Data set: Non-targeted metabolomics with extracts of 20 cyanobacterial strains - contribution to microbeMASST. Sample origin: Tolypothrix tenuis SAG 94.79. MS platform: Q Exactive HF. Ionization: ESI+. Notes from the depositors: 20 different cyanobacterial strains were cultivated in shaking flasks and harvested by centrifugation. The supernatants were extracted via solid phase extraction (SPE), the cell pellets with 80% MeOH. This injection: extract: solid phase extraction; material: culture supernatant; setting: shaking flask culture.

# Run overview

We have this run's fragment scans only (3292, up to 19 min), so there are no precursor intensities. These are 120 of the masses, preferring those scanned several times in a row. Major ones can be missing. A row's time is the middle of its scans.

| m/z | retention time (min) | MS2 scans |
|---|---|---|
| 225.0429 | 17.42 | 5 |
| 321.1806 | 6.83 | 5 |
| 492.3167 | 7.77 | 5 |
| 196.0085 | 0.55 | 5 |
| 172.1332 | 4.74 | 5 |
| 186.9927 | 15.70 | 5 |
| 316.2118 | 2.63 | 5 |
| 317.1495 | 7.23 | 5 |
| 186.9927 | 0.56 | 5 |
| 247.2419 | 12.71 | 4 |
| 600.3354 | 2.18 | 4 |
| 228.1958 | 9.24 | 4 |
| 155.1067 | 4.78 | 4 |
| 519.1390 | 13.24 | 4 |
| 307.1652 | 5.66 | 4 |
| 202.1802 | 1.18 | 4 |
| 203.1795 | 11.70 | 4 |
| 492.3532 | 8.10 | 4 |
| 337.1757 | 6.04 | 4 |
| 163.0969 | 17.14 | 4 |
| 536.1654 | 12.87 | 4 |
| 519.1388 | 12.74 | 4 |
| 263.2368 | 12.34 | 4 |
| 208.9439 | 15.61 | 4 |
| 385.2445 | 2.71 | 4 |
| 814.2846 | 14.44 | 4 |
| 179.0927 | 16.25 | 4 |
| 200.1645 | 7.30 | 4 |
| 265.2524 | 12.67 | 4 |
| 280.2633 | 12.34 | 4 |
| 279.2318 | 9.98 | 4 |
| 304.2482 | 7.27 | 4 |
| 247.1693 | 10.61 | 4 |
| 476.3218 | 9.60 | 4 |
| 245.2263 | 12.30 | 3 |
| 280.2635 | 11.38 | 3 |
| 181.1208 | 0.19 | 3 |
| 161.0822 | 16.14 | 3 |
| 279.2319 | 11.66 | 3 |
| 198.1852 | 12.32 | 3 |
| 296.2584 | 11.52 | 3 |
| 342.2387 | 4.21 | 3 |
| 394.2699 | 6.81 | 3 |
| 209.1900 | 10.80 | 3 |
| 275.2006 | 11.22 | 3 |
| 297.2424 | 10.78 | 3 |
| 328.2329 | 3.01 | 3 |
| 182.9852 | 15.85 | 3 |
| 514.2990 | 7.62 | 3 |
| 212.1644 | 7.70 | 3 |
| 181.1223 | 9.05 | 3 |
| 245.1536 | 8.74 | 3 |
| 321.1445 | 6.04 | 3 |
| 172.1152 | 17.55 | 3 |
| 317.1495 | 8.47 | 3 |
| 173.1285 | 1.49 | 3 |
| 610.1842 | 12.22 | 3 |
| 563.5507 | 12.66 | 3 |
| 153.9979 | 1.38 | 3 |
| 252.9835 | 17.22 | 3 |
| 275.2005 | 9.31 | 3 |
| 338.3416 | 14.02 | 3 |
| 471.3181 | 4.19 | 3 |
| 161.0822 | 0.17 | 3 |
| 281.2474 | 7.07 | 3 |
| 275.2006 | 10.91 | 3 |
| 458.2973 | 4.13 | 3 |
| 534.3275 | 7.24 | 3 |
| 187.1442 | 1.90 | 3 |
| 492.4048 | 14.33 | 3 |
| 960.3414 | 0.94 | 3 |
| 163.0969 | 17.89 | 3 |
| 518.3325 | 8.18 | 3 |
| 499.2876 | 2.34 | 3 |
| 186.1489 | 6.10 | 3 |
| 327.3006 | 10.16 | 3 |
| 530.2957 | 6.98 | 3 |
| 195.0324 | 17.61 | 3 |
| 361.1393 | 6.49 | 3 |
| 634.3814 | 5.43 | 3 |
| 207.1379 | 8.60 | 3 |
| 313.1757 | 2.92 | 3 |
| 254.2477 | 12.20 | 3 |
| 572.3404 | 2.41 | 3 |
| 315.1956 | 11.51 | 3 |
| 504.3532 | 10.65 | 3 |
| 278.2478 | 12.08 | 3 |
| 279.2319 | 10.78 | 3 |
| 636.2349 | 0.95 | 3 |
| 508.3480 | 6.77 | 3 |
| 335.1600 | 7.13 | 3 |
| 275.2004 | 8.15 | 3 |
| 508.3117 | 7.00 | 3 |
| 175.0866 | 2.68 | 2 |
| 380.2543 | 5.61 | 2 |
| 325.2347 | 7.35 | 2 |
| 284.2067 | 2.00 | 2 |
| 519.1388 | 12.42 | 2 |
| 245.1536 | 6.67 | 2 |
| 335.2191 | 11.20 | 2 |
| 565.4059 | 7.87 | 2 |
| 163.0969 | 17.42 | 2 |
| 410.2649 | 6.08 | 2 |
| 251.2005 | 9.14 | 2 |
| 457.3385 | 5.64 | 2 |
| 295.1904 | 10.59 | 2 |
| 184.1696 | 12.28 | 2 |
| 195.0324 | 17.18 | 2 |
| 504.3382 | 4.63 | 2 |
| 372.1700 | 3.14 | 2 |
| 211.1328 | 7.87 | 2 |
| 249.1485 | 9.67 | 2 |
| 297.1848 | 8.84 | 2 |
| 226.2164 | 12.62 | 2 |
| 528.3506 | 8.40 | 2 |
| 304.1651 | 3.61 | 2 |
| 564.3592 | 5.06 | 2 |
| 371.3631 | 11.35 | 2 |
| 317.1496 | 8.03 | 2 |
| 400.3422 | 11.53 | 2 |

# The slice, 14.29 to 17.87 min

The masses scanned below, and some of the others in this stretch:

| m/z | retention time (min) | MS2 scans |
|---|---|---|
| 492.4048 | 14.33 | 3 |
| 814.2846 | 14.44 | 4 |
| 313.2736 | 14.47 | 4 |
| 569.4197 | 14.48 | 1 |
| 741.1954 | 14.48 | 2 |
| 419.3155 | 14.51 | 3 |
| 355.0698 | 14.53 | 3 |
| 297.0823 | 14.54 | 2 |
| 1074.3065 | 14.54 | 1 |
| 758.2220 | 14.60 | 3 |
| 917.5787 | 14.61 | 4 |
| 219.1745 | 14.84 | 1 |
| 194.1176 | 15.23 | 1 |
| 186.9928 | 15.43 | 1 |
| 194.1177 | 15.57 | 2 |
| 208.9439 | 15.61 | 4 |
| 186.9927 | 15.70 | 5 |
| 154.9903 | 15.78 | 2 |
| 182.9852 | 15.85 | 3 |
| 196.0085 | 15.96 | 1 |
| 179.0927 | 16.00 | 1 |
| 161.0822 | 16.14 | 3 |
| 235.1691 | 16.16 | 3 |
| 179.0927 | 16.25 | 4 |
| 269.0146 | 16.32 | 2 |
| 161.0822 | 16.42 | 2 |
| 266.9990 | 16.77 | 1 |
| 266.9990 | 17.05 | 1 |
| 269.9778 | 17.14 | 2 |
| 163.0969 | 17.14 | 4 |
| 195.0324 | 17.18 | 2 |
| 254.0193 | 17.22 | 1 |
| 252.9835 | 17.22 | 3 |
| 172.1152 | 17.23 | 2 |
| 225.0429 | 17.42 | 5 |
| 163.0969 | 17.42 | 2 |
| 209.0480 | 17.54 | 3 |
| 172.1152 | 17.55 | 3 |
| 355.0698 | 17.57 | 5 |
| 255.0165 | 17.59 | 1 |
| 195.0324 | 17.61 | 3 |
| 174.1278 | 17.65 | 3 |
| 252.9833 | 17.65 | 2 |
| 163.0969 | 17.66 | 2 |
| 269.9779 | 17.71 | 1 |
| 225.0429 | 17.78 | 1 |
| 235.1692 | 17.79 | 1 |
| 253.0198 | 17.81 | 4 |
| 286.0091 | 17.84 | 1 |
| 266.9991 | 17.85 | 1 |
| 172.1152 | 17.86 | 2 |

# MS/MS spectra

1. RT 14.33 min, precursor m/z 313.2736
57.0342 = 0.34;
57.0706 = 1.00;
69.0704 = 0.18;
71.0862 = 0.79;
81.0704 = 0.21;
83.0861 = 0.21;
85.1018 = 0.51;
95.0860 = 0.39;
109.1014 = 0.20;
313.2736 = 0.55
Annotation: Likely the lipid MG 16:0 (C19H38O4, [M+H-H2O]+). Confidence 0.84.
Peaks:
57.0342 = C3H5O+
57.0706 = C4H9+
69.0704 = C5H9+
71.0862 = C5H11+
81.0704 = C6H9+
83.0861 = C6H11+
85.1018 = C6H13+
95.0860 = C7H11+
109.1014 = C8H13+
313.2736 = precursor

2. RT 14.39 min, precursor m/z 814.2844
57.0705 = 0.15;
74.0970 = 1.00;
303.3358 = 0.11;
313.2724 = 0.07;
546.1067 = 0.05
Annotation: Fragments with one fitting formula: 74.0970 C4H12N+, 57.0705 C4H9+. Formula: undetermined. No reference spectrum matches.

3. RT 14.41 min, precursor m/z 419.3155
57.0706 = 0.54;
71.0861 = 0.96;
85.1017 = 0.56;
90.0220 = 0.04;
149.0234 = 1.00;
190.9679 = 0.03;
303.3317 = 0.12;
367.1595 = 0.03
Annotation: Candidate ion formulas, none certain: C26H43O4+, score 0.83. Top candidate: [M+H]+ of C26H42O4. If C26H43O4+: peaks explained: 149.0234 C8H5O3+, 85.1017 C6H13+, 71.0861 C5H11+, 57.0706 C4H9+. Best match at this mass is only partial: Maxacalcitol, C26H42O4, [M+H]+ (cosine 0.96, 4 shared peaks).

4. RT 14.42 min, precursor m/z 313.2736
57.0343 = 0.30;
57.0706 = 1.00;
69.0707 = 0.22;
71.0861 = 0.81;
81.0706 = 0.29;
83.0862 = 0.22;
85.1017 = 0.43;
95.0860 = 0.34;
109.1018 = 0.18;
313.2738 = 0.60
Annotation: Likely the lipid MG 16:0 (C19H38O4, [M+H-H2O]+). Confidence 0.84.
Peaks:
57.0343 = C3H5O+
57.0706 = C4H9+
69.0707 = C5H9+
71.0861 = C5H11+
81.0706 = C6H9+
83.0862 = C6H11+
85.1017 = C6H13+
95.0860 = C7H11+
109.1018 = C8H13+
313.2738 = precursor

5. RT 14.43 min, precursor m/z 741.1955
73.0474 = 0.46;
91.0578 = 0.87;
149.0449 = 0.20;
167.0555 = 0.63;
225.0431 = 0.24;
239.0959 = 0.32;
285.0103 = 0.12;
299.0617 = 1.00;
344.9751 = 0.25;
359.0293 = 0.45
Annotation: Likely siloxane background ion. Confidence 0.95.

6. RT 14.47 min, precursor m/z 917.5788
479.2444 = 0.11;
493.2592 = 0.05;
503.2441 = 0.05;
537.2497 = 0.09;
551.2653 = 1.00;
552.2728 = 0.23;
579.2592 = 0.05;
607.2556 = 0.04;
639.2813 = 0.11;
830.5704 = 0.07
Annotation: Ion formula probably C56H77N4O7+. Confidence 0.68.
Peaks:
493.2592 = C30H37O6+
537.2497 = C32H33N4O4+
551.2653 = C33H35N4O4+
552.2728 = C30H38N3O7+
607.2556 = C35H35N4O6+
639.2813 = C36H39N4O7+
Possible structures for C56H76N4O7 [M+H]+ (probability):
C=Cc1c(C)c2cc3nc(c4c5nc(cc6[nH]c(cc1[nH]2)c(C)c6CC)C(C)=C5C(=O)OC4(OC)C(=O)OC)C(CCC(=O)OCC=C(C)CCCC(C)CCCC(C)CCCC(C)C)C3C, p=0.17
C=Cc1c2[nH]c(c1C)C=C1N=C(C(=C(O)C(=O)OC)C3=NC(=CC4=NC(=C2)C(C)=C4CC)C(C)=C3C(=O)OC)C(CCC(=O)OCC=C(C)CCCC(C)CCCC(C)CCCC(C)C)C1C, p=0.06
none of these, p=0.77

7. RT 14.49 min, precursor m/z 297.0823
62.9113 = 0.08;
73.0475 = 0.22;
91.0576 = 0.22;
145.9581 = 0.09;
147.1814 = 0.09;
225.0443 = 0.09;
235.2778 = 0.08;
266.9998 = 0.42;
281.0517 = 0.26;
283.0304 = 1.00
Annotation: Reads as iron adduct ion (FeC10H25O4S+). Confidence 0.68.

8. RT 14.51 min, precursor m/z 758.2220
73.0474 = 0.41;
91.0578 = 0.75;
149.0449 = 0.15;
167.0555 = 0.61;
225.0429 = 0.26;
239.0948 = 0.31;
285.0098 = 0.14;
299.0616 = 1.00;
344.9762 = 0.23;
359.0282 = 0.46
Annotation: Likely siloxane background ion. Confidence 0.95.

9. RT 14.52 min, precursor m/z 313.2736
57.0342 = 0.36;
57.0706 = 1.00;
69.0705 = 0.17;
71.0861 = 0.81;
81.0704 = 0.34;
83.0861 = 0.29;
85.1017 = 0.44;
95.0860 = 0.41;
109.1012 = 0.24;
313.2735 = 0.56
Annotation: Likely the lipid MG 16:0 (C19H38O4, [M+H-H2O]+). Confidence 0.84.
Peaks:
57.0342 = C3H5O+
57.0706 = C4H9+
69.0705 = C5H9+
71.0861 = C5H11+
81.0704 = C6H9+
83.0861 = C6H11+
85.1017 = C6H13+
95.0860 = C7H11+
109.1012 = C8H13+
313.2735 = precursor

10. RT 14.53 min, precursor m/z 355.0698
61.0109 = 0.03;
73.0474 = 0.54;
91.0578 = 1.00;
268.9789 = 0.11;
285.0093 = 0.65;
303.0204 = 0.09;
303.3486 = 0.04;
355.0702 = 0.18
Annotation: Likely siloxane background ion. Confidence 0.95.

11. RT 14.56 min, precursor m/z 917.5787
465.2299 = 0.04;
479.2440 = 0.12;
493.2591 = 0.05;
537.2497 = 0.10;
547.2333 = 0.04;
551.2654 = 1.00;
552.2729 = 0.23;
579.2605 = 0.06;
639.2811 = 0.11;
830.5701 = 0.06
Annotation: Ion formula probably C56H77N4O7+. Confidence 0.68.
Peaks:
493.2591 = C30H37O6+
537.2497 = C32H33N4O4+
551.2654 = C33H35N4O4+
552.2729 = C30H38N3O7+
579.2605 = C34H35N4O5+
639.2811 = C36H39N4O7+
Possible structures for C56H76N4O7 [M+H]+ (probability):
C=Cc1c(C)c2cc3nc(c4c5nc(cc6[nH]c(cc1[nH]2)c(C)c6CC)C(C)=C5C(=O)OC4(OC)C(=O)OC)C(CCC(=O)OCC=C(C)CCCC(C)CCCC(C)CCCC(C)C)C3C, p=0.17
C=Cc1c2[nH]c(c1C)C=C1N=C(C(=C(O)C(=O)OC)C3=NC(=CC4=NC(=C2)C(C)=C4CC)C(C)=C3C(=O)OC)C(CCC(=O)OCC=C(C)CCCC(C)CCCC(C)CCCC(C)C)C1C, p=0.06
none of these, p=0.77

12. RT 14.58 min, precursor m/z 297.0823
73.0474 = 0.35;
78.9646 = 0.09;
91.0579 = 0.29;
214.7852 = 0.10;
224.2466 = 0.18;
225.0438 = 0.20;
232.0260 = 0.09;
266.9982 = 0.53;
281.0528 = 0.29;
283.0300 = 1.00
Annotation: Reads as iron adduct ion (FeC10H25O4S+). Confidence 0.68.

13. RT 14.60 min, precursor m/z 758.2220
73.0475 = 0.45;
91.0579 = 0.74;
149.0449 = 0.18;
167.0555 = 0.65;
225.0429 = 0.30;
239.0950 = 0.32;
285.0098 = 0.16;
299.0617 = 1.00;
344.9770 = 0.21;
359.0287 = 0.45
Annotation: Likely siloxane background ion. Confidence 0.95.

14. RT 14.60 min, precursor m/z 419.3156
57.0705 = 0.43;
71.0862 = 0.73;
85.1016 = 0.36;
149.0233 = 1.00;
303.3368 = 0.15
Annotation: Fragments with one fitting formula: 149.0233 C8H5O3+, 85.1016 C6H13+, 71.0862 C5H11+. Often a marker: 149.0233 (phthalate); isomers are possible. Formula: undetermined. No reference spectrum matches.

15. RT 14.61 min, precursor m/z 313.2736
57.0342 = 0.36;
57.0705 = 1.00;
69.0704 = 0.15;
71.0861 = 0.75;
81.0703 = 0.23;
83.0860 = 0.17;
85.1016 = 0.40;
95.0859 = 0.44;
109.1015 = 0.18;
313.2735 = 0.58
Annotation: Likely the lipid MG 16:0 (C19H38O4, [M+H-H2O]+). Confidence 0.83.
Peaks:
57.0342 = C3H5O+
57.0705 = C4H9+
69.0704 = C5H9+
71.0861 = C5H11+
81.0703 = C6H9+
83.0860 = C6H11+
85.1016 = C6H13+
95.0859 = C7H11+
109.1015 = C8H13+
313.2735 = precursor

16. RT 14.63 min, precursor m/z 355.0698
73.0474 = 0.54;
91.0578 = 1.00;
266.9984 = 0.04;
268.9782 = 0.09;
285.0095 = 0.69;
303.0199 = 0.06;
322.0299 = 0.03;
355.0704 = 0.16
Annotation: Likely siloxane background ion. Confidence 0.95.

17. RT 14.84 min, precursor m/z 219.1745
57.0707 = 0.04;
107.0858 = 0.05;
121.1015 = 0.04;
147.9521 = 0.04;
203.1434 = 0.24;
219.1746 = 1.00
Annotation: Composition C15H23O+; not identified further. Confidence 1.00.
Peaks:
57.0707 = C4H9+
107.0858 = C8H11+
121.1015 = C9H13+ loss of C6H10O
203.1434 = C14H19O+ loss of CH4
219.1746 = precursor
Possible structures for C15H22O [M+H]+ (probability):
alpha-Santalal, CC(C=O)=CCCC1(C)C2CC3C(C2)C31C, p=0.08
C=C(C)C1(CCC=C=O)CCC(C)=CC1C, p=0.06
none of these, p=0.86

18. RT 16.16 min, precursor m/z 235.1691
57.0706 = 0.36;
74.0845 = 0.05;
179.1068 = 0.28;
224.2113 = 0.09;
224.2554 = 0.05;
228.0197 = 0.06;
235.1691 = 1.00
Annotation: Ion C15H23O2+, likely [M+H]+ of C15H22O2; structure open. Confidence 0.96.
Peaks:
57.0706 = C4H9+
179.1068 = C11H15O2+ loss of C4H8
235.1691 = precursor
Possible structures for C15H22O2 [M+H]+ (probability):
3,5-Ditert-butyl-4-hydroxybenzaldehyde, CC(C)(C)c1cc(C=O)cc(C(C)(C)C)c1O, p=0.47
3,5-Di-tert-butylsalicylaldehyde, CC(C)(C)c1cc(C=O)c(O)c(C(C)(C)C)c1, p=0.05
none of these, p=0.48

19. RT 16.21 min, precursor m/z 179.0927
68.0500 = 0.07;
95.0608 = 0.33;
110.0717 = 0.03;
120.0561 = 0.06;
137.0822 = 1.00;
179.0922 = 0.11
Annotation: Composition C8H11N4O+; not identified further. Confidence 1.00.
Peaks:
68.0500 = C4H6N+
95.0608 = C5H7N2+ loss of C3H4N2O
120.0561 = C6H6N3+ loss of C2H5NO
137.0822 = C6H9N4+ loss of C2H2O
179.0922 = precursor

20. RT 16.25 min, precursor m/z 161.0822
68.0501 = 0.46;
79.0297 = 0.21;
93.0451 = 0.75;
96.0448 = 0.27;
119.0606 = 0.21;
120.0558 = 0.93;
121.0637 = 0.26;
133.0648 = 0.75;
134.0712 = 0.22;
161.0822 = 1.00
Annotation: Composition C8H9N4+; not identified further. Confidence 1.00.
Peaks:
68.0501 = C4H6N+ loss of C4H3N3
79.0297 = C4H3N2+ loss of C4H6N2
93.0451 = C5H5N2+ loss of C3H4N2
119.0606 = C7H7N2+ loss of CH2N2
120.0558 = C6H6N3+ loss of C2H3N
121.0637 = C6H7N3+•
134.0712 = C7H8N3+ loss of HCN
161.0822 = precursor

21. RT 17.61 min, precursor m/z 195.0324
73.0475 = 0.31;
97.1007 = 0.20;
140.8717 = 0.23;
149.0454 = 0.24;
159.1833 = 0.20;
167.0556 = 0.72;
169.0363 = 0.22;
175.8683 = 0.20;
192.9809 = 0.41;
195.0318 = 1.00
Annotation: Likely siloxane background ion. Confidence 0.95.

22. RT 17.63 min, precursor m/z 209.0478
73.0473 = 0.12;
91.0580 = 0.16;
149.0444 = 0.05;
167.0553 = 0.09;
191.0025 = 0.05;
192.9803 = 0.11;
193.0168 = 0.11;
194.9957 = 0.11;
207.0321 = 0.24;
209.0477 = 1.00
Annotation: Likely siloxane background ion. Confidence 0.95.

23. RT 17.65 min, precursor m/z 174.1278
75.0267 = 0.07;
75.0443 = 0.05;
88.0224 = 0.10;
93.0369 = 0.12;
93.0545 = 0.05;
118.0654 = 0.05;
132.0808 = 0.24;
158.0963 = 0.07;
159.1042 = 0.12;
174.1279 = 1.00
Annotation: Tentatively 2,2,4-Trimethyl-1,2-dihydroquinoline, CC1=CC(C)(C)Nc2ccccc21 (C12H15N, [M+H]+). Confidence 0.69.
Peaks:
118.0654 = C8H8N+ loss of C4H8
132.0808 = C9H10N+ loss of C3H6
158.0963 = C11H12N+ loss of CH4
159.1042 = C11H13N+•
174.1279 = precursor
Possible structures for C12H15N [M+H]+ (probability):
2,2,4-Trimethyl-1,2-dihydroquinoline, CC1=CC(C)(C)Nc2ccccc21, p=0.69
none of these, p=0.31

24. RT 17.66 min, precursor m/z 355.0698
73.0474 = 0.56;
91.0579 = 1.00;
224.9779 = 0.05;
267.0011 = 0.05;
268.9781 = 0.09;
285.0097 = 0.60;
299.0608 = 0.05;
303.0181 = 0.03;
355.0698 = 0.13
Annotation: Likely siloxane background ion. Confidence 0.95.

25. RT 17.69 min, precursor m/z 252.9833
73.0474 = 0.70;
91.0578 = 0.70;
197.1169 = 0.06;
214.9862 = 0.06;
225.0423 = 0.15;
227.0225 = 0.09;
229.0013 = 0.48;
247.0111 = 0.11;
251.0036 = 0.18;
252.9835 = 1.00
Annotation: Likely metal adduct ion. Confidence 0.91.

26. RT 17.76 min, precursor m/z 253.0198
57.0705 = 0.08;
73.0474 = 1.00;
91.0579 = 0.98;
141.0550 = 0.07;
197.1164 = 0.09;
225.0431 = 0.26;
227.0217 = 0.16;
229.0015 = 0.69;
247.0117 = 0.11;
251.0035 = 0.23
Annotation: Reads as iron adduct ion (FeC7H17O4S+). Confidence 0.92.

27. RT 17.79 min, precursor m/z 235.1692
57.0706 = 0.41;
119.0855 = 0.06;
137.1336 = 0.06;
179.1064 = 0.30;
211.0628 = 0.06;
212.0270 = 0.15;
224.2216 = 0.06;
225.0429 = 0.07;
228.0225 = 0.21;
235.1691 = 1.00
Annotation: Ion C15H23O2+, likely [M+H]+ of C15H22O2; structure open. Confidence 0.86.
Peaks:
57.0706 = C4H9+
119.0855 = C9H11+
137.1336 = C10H17+ loss of C5H6O2
179.1064 = C11H15O2+ loss of C4H8
235.1691 = precursor
Possible structures for C15H22O2 [M+H]+ (probability):
3,5-Ditert-butyl-4-hydroxybenzaldehyde, CC(C)(C)c1cc(C=O)cc(C(C)(C)C)c1O, p=0.23
3,5-Di-tert-butylsalicylaldehyde, CC(C)(C)c1cc(C=O)c(O)c(C(C)(C)C)c1, p=0.13
none of these, p=0.64

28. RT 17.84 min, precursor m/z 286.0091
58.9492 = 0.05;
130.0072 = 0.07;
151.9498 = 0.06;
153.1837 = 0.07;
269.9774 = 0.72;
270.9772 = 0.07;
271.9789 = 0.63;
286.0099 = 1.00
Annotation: Likely inorganic or metal-containing ion. A better scan would help confirm this. Confidence 0.78.

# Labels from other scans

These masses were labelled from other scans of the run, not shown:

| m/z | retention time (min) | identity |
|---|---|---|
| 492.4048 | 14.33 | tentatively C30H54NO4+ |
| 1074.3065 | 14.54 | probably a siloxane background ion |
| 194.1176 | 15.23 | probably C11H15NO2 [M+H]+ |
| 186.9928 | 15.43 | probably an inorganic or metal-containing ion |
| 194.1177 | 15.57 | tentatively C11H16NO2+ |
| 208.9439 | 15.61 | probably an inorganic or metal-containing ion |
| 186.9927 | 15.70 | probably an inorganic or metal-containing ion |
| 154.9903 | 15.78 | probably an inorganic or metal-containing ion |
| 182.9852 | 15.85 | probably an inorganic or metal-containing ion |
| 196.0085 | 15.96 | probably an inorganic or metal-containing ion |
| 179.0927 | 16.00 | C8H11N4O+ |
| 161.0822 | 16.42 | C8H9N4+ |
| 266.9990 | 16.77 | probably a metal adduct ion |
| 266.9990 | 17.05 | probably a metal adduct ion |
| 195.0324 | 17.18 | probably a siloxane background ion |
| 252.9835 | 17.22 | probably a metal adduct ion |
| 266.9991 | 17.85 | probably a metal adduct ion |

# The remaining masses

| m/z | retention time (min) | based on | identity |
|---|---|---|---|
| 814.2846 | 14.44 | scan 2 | unknown |
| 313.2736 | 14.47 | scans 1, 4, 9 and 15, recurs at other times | likely MG 16:0, C19H38O4 [M+H-H2O]+ (perhaps background, or a peak's tail) |
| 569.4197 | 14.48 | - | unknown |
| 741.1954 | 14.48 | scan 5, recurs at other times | probably a siloxane background ion (perhaps background, or a peak's tail) |
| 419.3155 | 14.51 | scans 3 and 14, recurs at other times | unknown (perhaps background, or a peak's tail) |
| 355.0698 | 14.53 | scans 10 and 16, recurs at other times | probably a siloxane background ion (perhaps background, or a peak's tail) |
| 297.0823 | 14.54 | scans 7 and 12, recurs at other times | probably an iron adduct ion (perhaps background, or a peak's tail) |
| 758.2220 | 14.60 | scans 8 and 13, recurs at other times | probably a siloxane background ion (perhaps background, or a peak's tail) |
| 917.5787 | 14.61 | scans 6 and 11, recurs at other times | tentatively C56H77N4O7+ (perhaps background, or a peak's tail) |
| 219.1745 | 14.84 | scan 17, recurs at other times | C15H23O+ (perhaps background, or a peak's tail) |
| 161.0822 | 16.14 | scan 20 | C8H9N4+ |
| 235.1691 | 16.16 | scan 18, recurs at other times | probably C15H22O2 [M+H]+ (perhaps background, or a peak's tail) |
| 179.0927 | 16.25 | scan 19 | C8H11N4O+ |
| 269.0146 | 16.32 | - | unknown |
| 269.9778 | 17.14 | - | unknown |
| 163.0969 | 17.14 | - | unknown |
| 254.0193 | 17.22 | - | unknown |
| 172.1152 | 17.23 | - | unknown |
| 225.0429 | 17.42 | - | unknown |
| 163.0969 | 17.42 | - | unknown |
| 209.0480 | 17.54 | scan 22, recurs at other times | probably a siloxane background ion (perhaps background, or a peak's tail) |
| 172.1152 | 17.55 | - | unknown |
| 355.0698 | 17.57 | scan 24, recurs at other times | probably a siloxane background ion (perhaps background, or a peak's tail) |
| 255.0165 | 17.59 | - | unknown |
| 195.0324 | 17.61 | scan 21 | probably a siloxane background ion |
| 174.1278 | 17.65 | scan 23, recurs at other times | tentatively 2,2,4-Trimethyl-1,2-dihydroquinoline, C12H15N [M+H]+, usually a lab contaminant (perhaps background, or a peak's tail) |
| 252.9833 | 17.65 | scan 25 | probably a metal adduct ion |
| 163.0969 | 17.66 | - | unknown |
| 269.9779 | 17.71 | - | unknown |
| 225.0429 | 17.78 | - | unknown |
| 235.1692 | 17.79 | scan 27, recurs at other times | probably C15H22O2 [M+H]+ (perhaps background, or a peak's tail) |
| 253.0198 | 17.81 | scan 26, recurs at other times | probably an iron adduct ion (perhaps background, or a peak's tail) |
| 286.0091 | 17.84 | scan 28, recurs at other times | probably an inorganic or metal-containing ion (perhaps background, or a peak's tail) |
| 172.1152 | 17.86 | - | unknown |